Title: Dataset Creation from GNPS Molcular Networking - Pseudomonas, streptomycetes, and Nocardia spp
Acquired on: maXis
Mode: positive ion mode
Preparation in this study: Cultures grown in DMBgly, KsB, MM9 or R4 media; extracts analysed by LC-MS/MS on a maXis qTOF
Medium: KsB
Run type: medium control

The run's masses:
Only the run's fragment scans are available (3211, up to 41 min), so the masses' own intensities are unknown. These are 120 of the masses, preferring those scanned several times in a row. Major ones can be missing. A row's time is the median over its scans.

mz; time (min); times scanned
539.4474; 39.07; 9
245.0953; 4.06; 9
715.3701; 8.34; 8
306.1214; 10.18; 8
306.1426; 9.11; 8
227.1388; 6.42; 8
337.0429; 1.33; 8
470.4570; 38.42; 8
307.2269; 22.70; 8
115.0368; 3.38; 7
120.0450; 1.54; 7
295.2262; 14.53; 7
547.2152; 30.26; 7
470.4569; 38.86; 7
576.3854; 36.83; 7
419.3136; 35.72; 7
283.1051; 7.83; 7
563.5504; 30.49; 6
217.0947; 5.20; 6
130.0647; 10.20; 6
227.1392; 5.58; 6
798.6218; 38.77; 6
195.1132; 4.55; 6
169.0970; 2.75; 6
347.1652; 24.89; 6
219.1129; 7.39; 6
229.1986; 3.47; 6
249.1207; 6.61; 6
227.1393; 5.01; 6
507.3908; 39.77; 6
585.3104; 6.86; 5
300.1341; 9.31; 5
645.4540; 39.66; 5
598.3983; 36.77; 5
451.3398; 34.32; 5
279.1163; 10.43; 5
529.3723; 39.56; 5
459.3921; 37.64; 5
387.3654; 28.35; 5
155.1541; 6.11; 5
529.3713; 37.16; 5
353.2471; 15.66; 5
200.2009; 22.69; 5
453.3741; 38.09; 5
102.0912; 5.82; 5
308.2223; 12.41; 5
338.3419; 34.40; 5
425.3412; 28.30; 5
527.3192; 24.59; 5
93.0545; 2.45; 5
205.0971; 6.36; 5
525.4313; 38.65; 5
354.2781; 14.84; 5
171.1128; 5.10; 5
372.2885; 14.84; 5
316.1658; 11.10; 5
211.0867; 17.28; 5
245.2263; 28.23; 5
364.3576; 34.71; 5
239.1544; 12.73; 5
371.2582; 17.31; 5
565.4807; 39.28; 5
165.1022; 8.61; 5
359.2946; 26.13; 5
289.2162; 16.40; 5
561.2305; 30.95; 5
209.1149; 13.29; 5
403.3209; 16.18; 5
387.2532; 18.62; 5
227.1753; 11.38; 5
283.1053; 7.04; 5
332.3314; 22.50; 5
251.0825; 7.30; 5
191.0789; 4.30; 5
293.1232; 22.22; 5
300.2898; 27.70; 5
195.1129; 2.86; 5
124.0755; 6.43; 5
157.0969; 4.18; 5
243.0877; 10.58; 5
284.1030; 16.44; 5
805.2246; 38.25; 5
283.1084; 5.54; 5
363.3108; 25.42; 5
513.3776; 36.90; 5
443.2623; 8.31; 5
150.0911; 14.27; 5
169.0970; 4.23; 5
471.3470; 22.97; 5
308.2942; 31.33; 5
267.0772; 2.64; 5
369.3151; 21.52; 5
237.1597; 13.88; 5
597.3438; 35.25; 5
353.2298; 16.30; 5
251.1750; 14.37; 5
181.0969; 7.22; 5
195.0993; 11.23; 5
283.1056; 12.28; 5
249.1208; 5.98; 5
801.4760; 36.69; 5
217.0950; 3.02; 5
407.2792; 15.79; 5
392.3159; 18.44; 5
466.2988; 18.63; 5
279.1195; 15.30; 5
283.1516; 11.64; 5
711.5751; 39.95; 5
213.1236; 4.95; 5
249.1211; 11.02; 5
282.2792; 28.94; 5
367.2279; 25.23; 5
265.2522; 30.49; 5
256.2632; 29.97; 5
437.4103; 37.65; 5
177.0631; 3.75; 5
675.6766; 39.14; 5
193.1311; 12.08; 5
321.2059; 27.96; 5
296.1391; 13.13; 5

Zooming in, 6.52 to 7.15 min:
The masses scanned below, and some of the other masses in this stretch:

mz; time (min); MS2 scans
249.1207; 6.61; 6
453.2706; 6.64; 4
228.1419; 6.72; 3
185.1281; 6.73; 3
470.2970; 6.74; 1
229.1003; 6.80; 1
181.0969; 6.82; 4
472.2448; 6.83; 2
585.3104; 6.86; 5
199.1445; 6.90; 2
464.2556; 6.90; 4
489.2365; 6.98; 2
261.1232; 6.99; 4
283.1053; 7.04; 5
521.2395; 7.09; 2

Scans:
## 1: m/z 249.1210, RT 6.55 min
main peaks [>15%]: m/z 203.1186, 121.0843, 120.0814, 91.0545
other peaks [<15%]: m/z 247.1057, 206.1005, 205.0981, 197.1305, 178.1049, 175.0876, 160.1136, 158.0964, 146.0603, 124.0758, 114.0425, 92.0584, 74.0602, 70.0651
Best ion formula, uncertain: C11H18N2NaO3+. This ion alone may not settle the call. Confidence 0.58.
Peaks: 70.0651 = C4H8N+; 74.0602 = C3H8NO+; 91.0545 = C7H7+; 120.0814 = C8H10N+; 124.0758 = C7H10NO+; 146.0603 = C9H8NO+; 158.0964 = C11H12N+; 175.0876 = C10H11N2O+

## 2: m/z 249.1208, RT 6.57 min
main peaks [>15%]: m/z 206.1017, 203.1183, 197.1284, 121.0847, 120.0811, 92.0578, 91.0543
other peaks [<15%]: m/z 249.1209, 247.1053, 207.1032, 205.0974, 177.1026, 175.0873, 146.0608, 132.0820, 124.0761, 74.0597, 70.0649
Fragments with one fitting formula: 124.0761 C7H10NO+, 120.0811 C8H10N+, 91.0543 C7H7+, 74.0597 C3H8NO+, 70.0649 C4H8N+. Often a marker: 120.0811 (phenylalanine immonium), 91.0543 (benzyl or tropylium); isomers are possible.

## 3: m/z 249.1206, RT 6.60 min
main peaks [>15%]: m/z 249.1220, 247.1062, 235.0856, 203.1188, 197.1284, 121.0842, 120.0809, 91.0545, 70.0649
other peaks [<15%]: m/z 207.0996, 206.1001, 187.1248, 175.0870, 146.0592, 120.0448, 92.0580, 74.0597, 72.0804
[M+Na]+ of C11H18N2O3; a weak lead is cyclo(L-Leu-L-4-Hyp), CC(C)CC1NC(=O)C2CC(O)CN2C1=O or something close to it. Confidence 0.58. Class: Carboxylic acids and derivatives. This ion alone may not settle the call.
Peaks: 70.0649 = C4H8N+; 72.0804 = C4H10N+; 74.0597 = C3H8NO+; 91.0545 = C7H7+; 120.0448 = C7H6NO+; 120.0809 = C8H10N+; 175.0870 = C10H11N2O+; 197.1284 = C10H17N2O2+ loss of CHNaO; 207.0996 = C10H16NaO3+ loss of CH2N2; 249.1220 = C11H18N2NaO3+ precursor

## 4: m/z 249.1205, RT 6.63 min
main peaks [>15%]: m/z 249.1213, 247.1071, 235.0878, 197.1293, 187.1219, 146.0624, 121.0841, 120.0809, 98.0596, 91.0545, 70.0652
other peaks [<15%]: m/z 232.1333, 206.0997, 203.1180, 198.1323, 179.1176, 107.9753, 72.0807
[M+Na]+ of C11H18N2O3; a weak lead is cyclo(L-Leu-L-4-Hyp), CC(C)CC1NC(=O)C2CC(O)CN2C1=O or something close to it. Confidence 0.66. Class: Carboxylic acids and derivatives. This ion alone may not settle the call.
Peaks: 70.0652 = C4H8N+; 72.0807 = C4H10N+; 91.0545 = C7H7+; 98.0596 = C5H8NO+; 120.0809 = C8H10N+; 179.1176 = C10H15N2O+ loss of CH3NaO2; 187.1219 = C10H16N2Na+ loss of CH2O3; 197.1293 = C10H17N2O2+ loss of CHNaO; 249.1213 = C11H18N2NaO3+ precursor

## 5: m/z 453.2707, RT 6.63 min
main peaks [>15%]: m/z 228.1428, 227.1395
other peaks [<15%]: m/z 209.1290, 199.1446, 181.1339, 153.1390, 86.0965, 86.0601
Appears at about the same time as scan 3, and together they fit one molecule, C11H18N2O3, as [M+Na]+ there and [2M+H]+ here. The ion is then C22H37N4O6+.
Peaks: 86.0601 = C4H8NO+; 86.0965 = C5H12N+; 153.1390 = C9H17N2+; 181.1339 = C10H17N2O+; 199.1446 = C10H19N2O2+; 209.1290 = C11H17N2O2+; 227.1395 = C11H19N2O3+

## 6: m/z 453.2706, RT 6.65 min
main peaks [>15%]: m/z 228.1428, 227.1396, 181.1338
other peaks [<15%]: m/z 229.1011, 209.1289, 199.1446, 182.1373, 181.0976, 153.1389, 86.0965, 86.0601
Comes out with scan 3, and together they fit one molecule, C11H18N2O3, as [M+Na]+ there and [2M+H]+ here. The ion is then C22H37N4O6+.
Peaks: 86.0601 = C4H8NO+; 86.0965 = C5H12N+; 153.1389 = C9H17N2+; 181.1338 = C10H17N2O+; 199.1446 = C10H19N2O2+; 209.1289 = C11H17N2O2+; 227.1396 = C11H19N2O3+

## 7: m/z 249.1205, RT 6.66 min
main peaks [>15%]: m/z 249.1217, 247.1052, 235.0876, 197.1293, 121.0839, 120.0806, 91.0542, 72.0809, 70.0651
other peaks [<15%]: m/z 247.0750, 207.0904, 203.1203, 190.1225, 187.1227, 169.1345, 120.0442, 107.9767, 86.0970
[M+Na]+ of C11H18N2O3; a weak lead is cyclo(L-Leu-L-4-Hyp), CC(C)CC1NC(=O)C2CC(O)CN2C1=O or something close to it. Confidence 0.65. Class: Carboxylic acids and derivatives. This ion alone may not settle the call.
Peaks: 70.0651 = C4H8N+; 72.0809 = C4H10N+; 86.0970 = C5H12N+; 91.0542 = C7H7+; 120.0442 = C7H6NO+; 120.0806 = C8H10N+; 169.1345 = C9H17N2O+ loss of C2HNaO2; 197.1293 = C10H17N2O2+ loss of CHNaO; 249.1217 = C11H18N2NaO3+ precursor

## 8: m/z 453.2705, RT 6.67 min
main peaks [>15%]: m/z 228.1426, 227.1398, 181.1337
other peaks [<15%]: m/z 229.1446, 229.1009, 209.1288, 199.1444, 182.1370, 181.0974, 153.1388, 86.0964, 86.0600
Elutes with scan 3, and together they fit one molecule, C11H18N2O3, as [M+Na]+ there and [2M+H]+ here. So this ion is probably C22H37N4O6+.
Peaks: 86.0600 = C4H8NO+; 86.0964 = C5H12N+; 153.1388 = C9H17N2+; 181.0974 = C9H13N2O2+; 181.1337 = C10H17N2O+; 199.1444 = C10H19N2O2+; 209.1288 = C11H17N2O2+; 227.1398 = C11H19N2O3+; 229.1009 = C18H13+

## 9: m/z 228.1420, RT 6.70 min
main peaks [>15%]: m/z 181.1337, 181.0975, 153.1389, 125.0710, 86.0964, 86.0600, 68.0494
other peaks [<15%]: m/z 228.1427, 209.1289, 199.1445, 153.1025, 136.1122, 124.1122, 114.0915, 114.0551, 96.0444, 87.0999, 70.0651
[M+H]+ of C11H18N2O3; a weak lead is cyclo(L-Leu-L-4-Hyp), CC(C)CC1NC(=O)C2CC(O)CN2C1=O or something close to it. What was isolated is the M+1 isotope of that ion. Confidence 0.63.

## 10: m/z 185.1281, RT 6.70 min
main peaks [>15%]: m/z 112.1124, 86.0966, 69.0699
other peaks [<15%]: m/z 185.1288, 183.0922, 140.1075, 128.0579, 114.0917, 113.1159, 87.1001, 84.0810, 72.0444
C9H17N2O2+; most likely C9H16N2O2 as [M+H]+. No structure assigned. Confidence 0.99.
Possible structures for C9H16N2O2 [M+H]+ (probability): 3-[(2S)-Butan-2-yl]-6-methylpiperazine-2,5-dione, CCC(C)C1NC(=O)C(C)NC1=O: 0.32; 3-methyl-6-(2-methylpropyl)piperazine-2,5-dione, CC(C)CC1NC(=O)C(C)NC1=O: 0.07; other: 0.61
Peaks: 69.0699 = C5H9+; 72.0444 = C3H6NO+; 86.0966 = C5H12N+ loss of C4H5NO2; 112.1124 = C7H14N+ loss of C2H3NO2; 114.0917 = C6H12NO+ loss of C3H5NO; 140.1075 = C8H14NO+ loss of CH3NO; 185.1288 = C9H17N2O2+ precursor

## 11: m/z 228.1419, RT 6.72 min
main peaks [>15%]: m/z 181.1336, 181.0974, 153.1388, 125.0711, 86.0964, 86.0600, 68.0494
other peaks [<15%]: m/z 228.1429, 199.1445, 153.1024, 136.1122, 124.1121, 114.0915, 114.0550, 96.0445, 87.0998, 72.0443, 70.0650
[M+H]+ of C11H18N2O3; a weak lead is cyclo(L-Leu-L-4-Hyp), CC(C)CC1NC(=O)C2CC(O)CN2C1=O or something close to it. What was isolated is the M+1 isotope of that ion. Confidence 0.57.

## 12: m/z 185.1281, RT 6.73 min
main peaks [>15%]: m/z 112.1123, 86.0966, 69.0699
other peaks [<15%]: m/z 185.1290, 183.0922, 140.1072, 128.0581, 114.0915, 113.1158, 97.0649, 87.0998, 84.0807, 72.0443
C9H17N2O2+; most likely C9H16N2O2 as [M+H]+. No structure assigned. Confidence 0.99. Class: Carboxylic acids and derivatives.
Possible structures for C9H16N2O2 [M+H]+ (probability): 3-[(2S)-Butan-2-yl]-6-methylpiperazine-2,5-dione, CCC(C)C1NC(=O)C(C)NC1=O: 0.32; 3-methyl-6-(2-methylpropyl)piperazine-2,5-dione, CC(C)CC1NC(=O)C(C)NC1=O: 0.07; other: 0.61
Peaks: 69.0699 = C5H9+; 72.0443 = C3H6NO+; 86.0966 = C5H12N+ loss of C4H5NO2; 112.1123 = C7H14N+ loss of C2H3NO2; 114.0915 = C6H12NO+ loss of C3H5NO; 140.1072 = C8H14NO+ loss of CH3NO; 185.1290 = C9H17N2O2+ precursor

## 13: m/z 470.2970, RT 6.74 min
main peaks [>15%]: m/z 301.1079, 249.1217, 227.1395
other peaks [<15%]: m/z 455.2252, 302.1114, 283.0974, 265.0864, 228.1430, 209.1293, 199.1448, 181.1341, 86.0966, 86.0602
[2M+NH4]+ of C11H18N2O3; a weak lead is cyclo(L-Leu-L-4-Hyp), CC(C)CC1NC(=O)C2CC(O)CN2C1=O or something close to it. This ion alone may not settle the call. Confidence 0.56.
Peaks: 227.1395 = C11H19N2O3+

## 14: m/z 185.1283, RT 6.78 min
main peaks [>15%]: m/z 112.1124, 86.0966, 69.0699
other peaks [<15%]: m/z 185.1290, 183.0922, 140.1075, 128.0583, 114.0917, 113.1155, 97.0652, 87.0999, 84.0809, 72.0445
C9H17N2O2+; most likely C9H16N2O2 as [M+H]+. No structure assigned. Confidence 0.99.
Possible structures for C9H16N2O2 [M+H]+ (probability): 3-[(2S)-Butan-2-yl]-6-methylpiperazine-2,5-dione, CCC(C)C1NC(=O)C(C)NC1=O: 0.32; 3-methyl-6-(2-methylpropyl)piperazine-2,5-dione, CC(C)CC1NC(=O)C(C)NC1=O: 0.07; other: 0.61
Peaks: 69.0699 = C5H9+; 72.0445 = C3H6NO+; 86.0966 = C5H12N+ loss of C4H5NO2; 112.1124 = C7H14N+ loss of C2H3NO2; 114.0917 = C6H12NO+ loss of C3H5NO; 140.1075 = C8H14NO+ loss of CH3NO; 185.1290 = C9H17N2O2+ precursor

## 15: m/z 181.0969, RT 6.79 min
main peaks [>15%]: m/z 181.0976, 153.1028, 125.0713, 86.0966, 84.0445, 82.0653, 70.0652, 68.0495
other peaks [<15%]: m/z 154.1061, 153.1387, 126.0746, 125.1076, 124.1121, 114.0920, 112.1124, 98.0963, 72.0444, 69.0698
Ion formula C9H13N2O2+; adduct and structure open. Confidence 0.99.
Peaks: 68.0495 = C4H6N+; 69.0698 = C5H9+; 70.0652 = C4H8N+; 72.0444 = C3H6NO+; 82.0653 = C5H8N+ loss of C4H5NO2; 84.0445 = C4H6NO+ loss of C5H7NO; 125.0713 = C6H9N2O+ loss of C3H4O; 125.1076 = C7H13N2+ loss of C2O2; 153.1028 = C8H13N2O+ loss of CO; 181.0976 = C9H13N2O2+ precursor

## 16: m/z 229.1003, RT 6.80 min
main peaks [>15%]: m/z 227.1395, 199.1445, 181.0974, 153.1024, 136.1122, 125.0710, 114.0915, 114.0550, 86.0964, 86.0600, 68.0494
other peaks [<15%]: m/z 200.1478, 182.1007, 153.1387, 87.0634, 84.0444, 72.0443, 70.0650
Best ion formula, uncertain: C10H17N2O2S+. This spectrum alone may not be enough to confirm it. Confidence 0.84.
Possible structures for C10H16N2O2S [M+H]+ (probability): cyclo(methionylpropyl), CSCCC1NC(=O)C2CCCN2C1=O: 0.42; other: 0.58
Peaks: 68.0494 = C4H6N+; 70.0650 = C4H8N+; 72.0443 = C3H6NO+; 84.0444 = C4H6NO+; 86.0600 = C4H8NO+; 86.0964 = C5H12N+; 114.0550 = C5H8NO2+; 114.0915 = C6H12NO+; 125.0710 = C6H9N2O+; 136.1122 = C9H14N+ loss of CH3NO2S; 153.1024 = C8H13N2O+ loss of C2H4OS; 153.1387 = C9H17N2+ loss of CO2S; 181.0974 = C9H13N2O2+ loss of CH4S

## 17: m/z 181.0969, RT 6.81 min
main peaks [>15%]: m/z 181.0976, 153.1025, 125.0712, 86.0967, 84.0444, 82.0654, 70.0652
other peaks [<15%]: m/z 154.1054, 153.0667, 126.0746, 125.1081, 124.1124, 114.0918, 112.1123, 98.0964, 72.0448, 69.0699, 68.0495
Ion formula C9H13N2O2+; adduct and structure open. Confidence 0.99.
Peaks: 68.0495 = C4H6N+; 69.0699 = C5H9+; 70.0652 = C4H8N+; 82.0654 = C5H8N+ loss of C4H5NO2; 84.0444 = C4H6NO+ loss of C5H7NO; 125.0712 = C6H9N2O+ loss of C3H4O; 125.1081 = C7H13N2+ loss of C2O2; 153.1025 = C8H13N2O+ loss of CO; 181.0976 = C9H13N2O2+ precursor

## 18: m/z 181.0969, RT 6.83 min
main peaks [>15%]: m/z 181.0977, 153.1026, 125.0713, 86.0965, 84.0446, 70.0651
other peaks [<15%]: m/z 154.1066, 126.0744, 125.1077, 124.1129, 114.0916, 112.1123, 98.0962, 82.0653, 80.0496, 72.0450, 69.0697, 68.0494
Ion formula C9H13N2O2+; adduct and structure open. Confidence 1.00.
Peaks: 68.0494 = C4H6N+; 70.0651 = C4H8N+; 82.0653 = C5H8N+ loss of C4H5NO2; 84.0446 = C4H6NO+ loss of C5H7NO; 125.0713 = C6H9N2O+ loss of C3H4O; 125.1077 = C7H13N2+ loss of C2O2; 153.1026 = C8H13N2O+ loss of CO; 181.0977 = C9H13N2O2+ precursor

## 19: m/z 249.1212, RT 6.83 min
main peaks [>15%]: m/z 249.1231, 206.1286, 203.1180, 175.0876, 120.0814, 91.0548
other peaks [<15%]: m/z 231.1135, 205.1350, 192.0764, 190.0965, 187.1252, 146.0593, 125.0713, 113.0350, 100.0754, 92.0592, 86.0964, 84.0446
Best ion formula, uncertain: C11H18N2NaO3+. This ion alone may not settle the call. Confidence 0.71.
Peaks: 84.0446 = C4H6NO+; 86.0964 = C5H12N+; 91.0548 = C7H7+; 100.0754 = C5H10NO+; 113.0350 = C4H5N2O2+; 120.0814 = C8H10N+; 125.0713 = C6H9N2O+; 175.0876 = C10H11N2O+; 249.1231 = C11H18N2NaO3+ precursor

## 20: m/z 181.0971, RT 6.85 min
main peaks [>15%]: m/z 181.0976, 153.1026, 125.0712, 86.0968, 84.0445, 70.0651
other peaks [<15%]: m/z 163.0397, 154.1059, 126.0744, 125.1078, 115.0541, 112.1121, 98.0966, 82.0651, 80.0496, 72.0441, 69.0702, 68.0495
Ion formula C9H13N2O2+; adduct and structure open. Confidence 1.00.
Peaks: 68.0495 = C4H6N+; 70.0651 = C4H8N+; 82.0651 = C5H8N+ loss of C4H5NO2; 84.0445 = C4H6NO+ loss of C5H7NO; 125.0712 = C6H9N2O+ loss of C3H4O; 125.1078 = C7H13N2+ loss of C2O2; 153.1026 = C8H13N2O+ loss of CO; 181.0976 = C9H13N2O2+ precursor

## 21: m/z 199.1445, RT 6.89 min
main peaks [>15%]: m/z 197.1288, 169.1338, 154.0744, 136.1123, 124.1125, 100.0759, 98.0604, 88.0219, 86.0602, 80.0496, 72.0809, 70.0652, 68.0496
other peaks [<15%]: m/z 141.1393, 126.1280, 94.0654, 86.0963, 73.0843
C10H19N2O2+; most likely C10H18N2O2 as [M+H]+. No structure assigned. Confidence 0.86.
Peaks: 68.0496 = C4H6N+; 70.0652 = C4H8N+; 72.0809 = C4H10N+; 80.0496 = C5H6N+; 86.0602 = C4H8NO+; 86.0963 = C5H12N+; 94.0654 = C6H8N+; 98.0604 = C5H8NO+; 100.0759 = C5H10NO+ loss of C5H9NO; 124.1125 = C8H14N+ loss of C2H5NO2; 126.1280 = C8H16N+ loss of C2H3NO2; 136.1123 = C9H14N+ loss of CH5NO2; 141.1393 = C8H17N2+ loss of C2H2O2; 169.1338 = C9H17N2O+ loss of CH2O

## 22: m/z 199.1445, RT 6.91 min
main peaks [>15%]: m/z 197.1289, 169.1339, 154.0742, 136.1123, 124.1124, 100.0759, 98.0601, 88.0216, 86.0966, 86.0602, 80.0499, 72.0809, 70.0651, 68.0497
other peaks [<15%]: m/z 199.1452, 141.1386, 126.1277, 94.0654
C10H19N2O2+; most likely C10H18N2O2 as [M+H]+. No structure assigned. Confidence 0.86.
Peaks: 68.0497 = C4H6N+; 70.0651 = C4H8N+; 72.0809 = C4H10N+; 80.0499 = C5H6N+; 86.0602 = C4H8NO+; 86.0966 = C5H12N+; 94.0654 = C6H8N+; 98.0601 = C5H8NO+; 100.0759 = C5H10NO+ loss of C5H9NO; 124.1124 = C8H14N+ loss of C2H5NO2; 126.1277 = C8H16N+ loss of C2H3NO2; 136.1123 = C9H14N+ loss of CH5NO2; 141.1386 = C8H17N2+ loss of C2H2O2; 169.1339 = C9H17N2O+ loss of CH2O; 199.1452 = C10H19N2O2+ precursor

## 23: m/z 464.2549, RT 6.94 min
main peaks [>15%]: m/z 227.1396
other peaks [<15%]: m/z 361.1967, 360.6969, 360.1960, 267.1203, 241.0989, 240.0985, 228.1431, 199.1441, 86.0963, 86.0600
Tentative formulas, best first: C22H39N3NaO4S+ 0.09.

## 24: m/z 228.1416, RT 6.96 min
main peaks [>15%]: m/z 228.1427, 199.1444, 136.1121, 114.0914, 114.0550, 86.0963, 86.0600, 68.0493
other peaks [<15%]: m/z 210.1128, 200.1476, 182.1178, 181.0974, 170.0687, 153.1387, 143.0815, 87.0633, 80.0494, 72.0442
Fragments with one fitting formula: 153.1387 C9H17N2+, 136.1121 C9H14N+, 86.0963 C5H12N+, 86.0600 C4H8NO+, 80.0494 C5H6N+, 72.0442 C3H6NO+, 68.0493 C4H6N+. Often a marker: 86.0963 (leucine or isoleucine immonium); isomers are possible.

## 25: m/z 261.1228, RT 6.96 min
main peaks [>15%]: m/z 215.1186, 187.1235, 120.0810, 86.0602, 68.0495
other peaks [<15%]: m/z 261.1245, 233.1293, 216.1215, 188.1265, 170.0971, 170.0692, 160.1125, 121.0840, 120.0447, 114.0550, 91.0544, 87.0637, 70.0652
Ion formula C14H17N2O3+; adduct and structure open. Confidence 1.00. Class: Carboxylic acids and derivatives.
Peaks: 68.0495 = C4H6N+; 70.0652 = C4H8N+; 86.0602 = C4H8NO+; 114.0550 = C5H8NO2+; 120.0810 = C8H10N+; 160.1125 = C11H14N+; 170.0971 = C12H12N+ loss of C2H5NO3; 187.1235 = C12H15N2+ loss of C2H2O3; 215.1186 = C13H15N2O+ loss of CH2O2; 233.1293 = C13H17N2O2+ loss of CO; 261.1245 = C14H17N2O3+ precursor

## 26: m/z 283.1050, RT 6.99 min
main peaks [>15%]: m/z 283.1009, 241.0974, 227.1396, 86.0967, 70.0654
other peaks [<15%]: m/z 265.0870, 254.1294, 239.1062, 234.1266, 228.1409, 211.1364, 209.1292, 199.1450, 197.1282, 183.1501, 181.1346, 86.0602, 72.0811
Ion formula C14H16N2NaO3+; adduct and structure open. This ion alone may not settle the call.

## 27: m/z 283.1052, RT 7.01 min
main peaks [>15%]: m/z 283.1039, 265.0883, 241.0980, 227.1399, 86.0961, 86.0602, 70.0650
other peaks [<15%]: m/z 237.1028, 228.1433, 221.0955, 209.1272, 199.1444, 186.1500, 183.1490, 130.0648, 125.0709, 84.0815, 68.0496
Ion formula C14H16N2NaO3+; adduct and structure open. This ion alone may not settle the call.

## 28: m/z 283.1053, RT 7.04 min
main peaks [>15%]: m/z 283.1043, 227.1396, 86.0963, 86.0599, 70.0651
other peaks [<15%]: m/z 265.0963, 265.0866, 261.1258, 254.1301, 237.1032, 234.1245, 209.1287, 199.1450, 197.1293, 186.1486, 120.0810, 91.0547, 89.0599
Ion formula C14H16N2NaO3+; adduct and structure open. This ion alone may not settle the call.

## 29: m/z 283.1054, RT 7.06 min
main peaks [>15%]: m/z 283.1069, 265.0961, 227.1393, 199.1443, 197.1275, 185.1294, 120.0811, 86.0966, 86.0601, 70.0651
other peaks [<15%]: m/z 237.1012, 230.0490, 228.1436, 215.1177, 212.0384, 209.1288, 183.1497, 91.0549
Ion formula C14H16N2NaO3+; adduct and structure open. This ion alone may not settle the call. Confidence 0.97.
Peaks: 70.0651 = C4H8N+; 86.0601 = C4H8NO+; 86.0966 = C5H12N+; 91.0549 = C7H7+; 120.0811 = C8H10N+; 215.1177 = C13H15N2O+ loss of CHNaO2; 237.1012 = C13H14N2NaO+ loss of CH2O2; 265.0961 = C14H14N2NaO2+ loss of H2O; 283.1069 = C14H16N2NaO3+ precursor

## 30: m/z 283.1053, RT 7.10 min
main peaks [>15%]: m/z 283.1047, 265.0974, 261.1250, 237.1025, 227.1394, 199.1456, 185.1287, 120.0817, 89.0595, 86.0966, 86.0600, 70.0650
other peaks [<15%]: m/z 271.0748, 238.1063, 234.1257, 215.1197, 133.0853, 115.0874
Ion formula C14H16N2NaO3+; adduct and structure open. This ion alone may not settle the call.

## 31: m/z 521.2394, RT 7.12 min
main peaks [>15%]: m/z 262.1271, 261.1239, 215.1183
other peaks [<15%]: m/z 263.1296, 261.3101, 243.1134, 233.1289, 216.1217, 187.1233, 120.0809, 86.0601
Ion formula C28H33N4O6+; adduct and structure open. Confidence 1.00. Class: Carboxylic acids and derivatives.
Peaks: 86.0601 = C4H8NO+; 120.0809 = C8H10N+; 187.1233 = C12H15N2+; 215.1183 = C13H15N2O+; 233.1289 = C13H17N2O2+; 243.1134 = C14H15N2O2+; 261.1239 = C14H17N2O3+

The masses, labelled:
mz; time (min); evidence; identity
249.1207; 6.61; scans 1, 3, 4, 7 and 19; tentatively cyclo(L-Leu-L-4-Hyp) or an isomer, C11H18N2O3 [M+Na]+
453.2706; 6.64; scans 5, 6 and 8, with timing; probably [2M+H]+ of the molecule that gives 249.1207 (tentatively cyclo(L-Leu-L-4-Hyp) or an isomer)
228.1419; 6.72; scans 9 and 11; perhaps an isotope peak of C11H19N2O3+
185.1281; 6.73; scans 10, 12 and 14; probably C9H16N2O2 [M+H]+
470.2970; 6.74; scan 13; tentatively cyclo(L-Leu-L-4-Hyp) or an isomer, C11H18N2O3 [2M+NH4]+
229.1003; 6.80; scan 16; tentatively C10H17N2O2S+
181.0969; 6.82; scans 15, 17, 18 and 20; C9H13N2O2+
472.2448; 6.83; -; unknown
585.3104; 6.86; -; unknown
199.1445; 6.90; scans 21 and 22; probably C10H18N2O2 [M+H]+
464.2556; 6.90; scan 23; unknown
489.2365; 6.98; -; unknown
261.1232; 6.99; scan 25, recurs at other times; C14H17N2O3+ (perhaps background, or a peak's tail)
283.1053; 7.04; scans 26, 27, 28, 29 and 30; probably C14H16N2NaO3+
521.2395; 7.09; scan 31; C28H33N4O6+

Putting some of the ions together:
- At 6.61 min, 2 masses probably come from one molecule, tentatively cyclo(L-Leu-L-4-Hyp) or an isomer (C11H18N2O3): 249.1207 [M+Na]+ and 453.2706 [2M+H]+.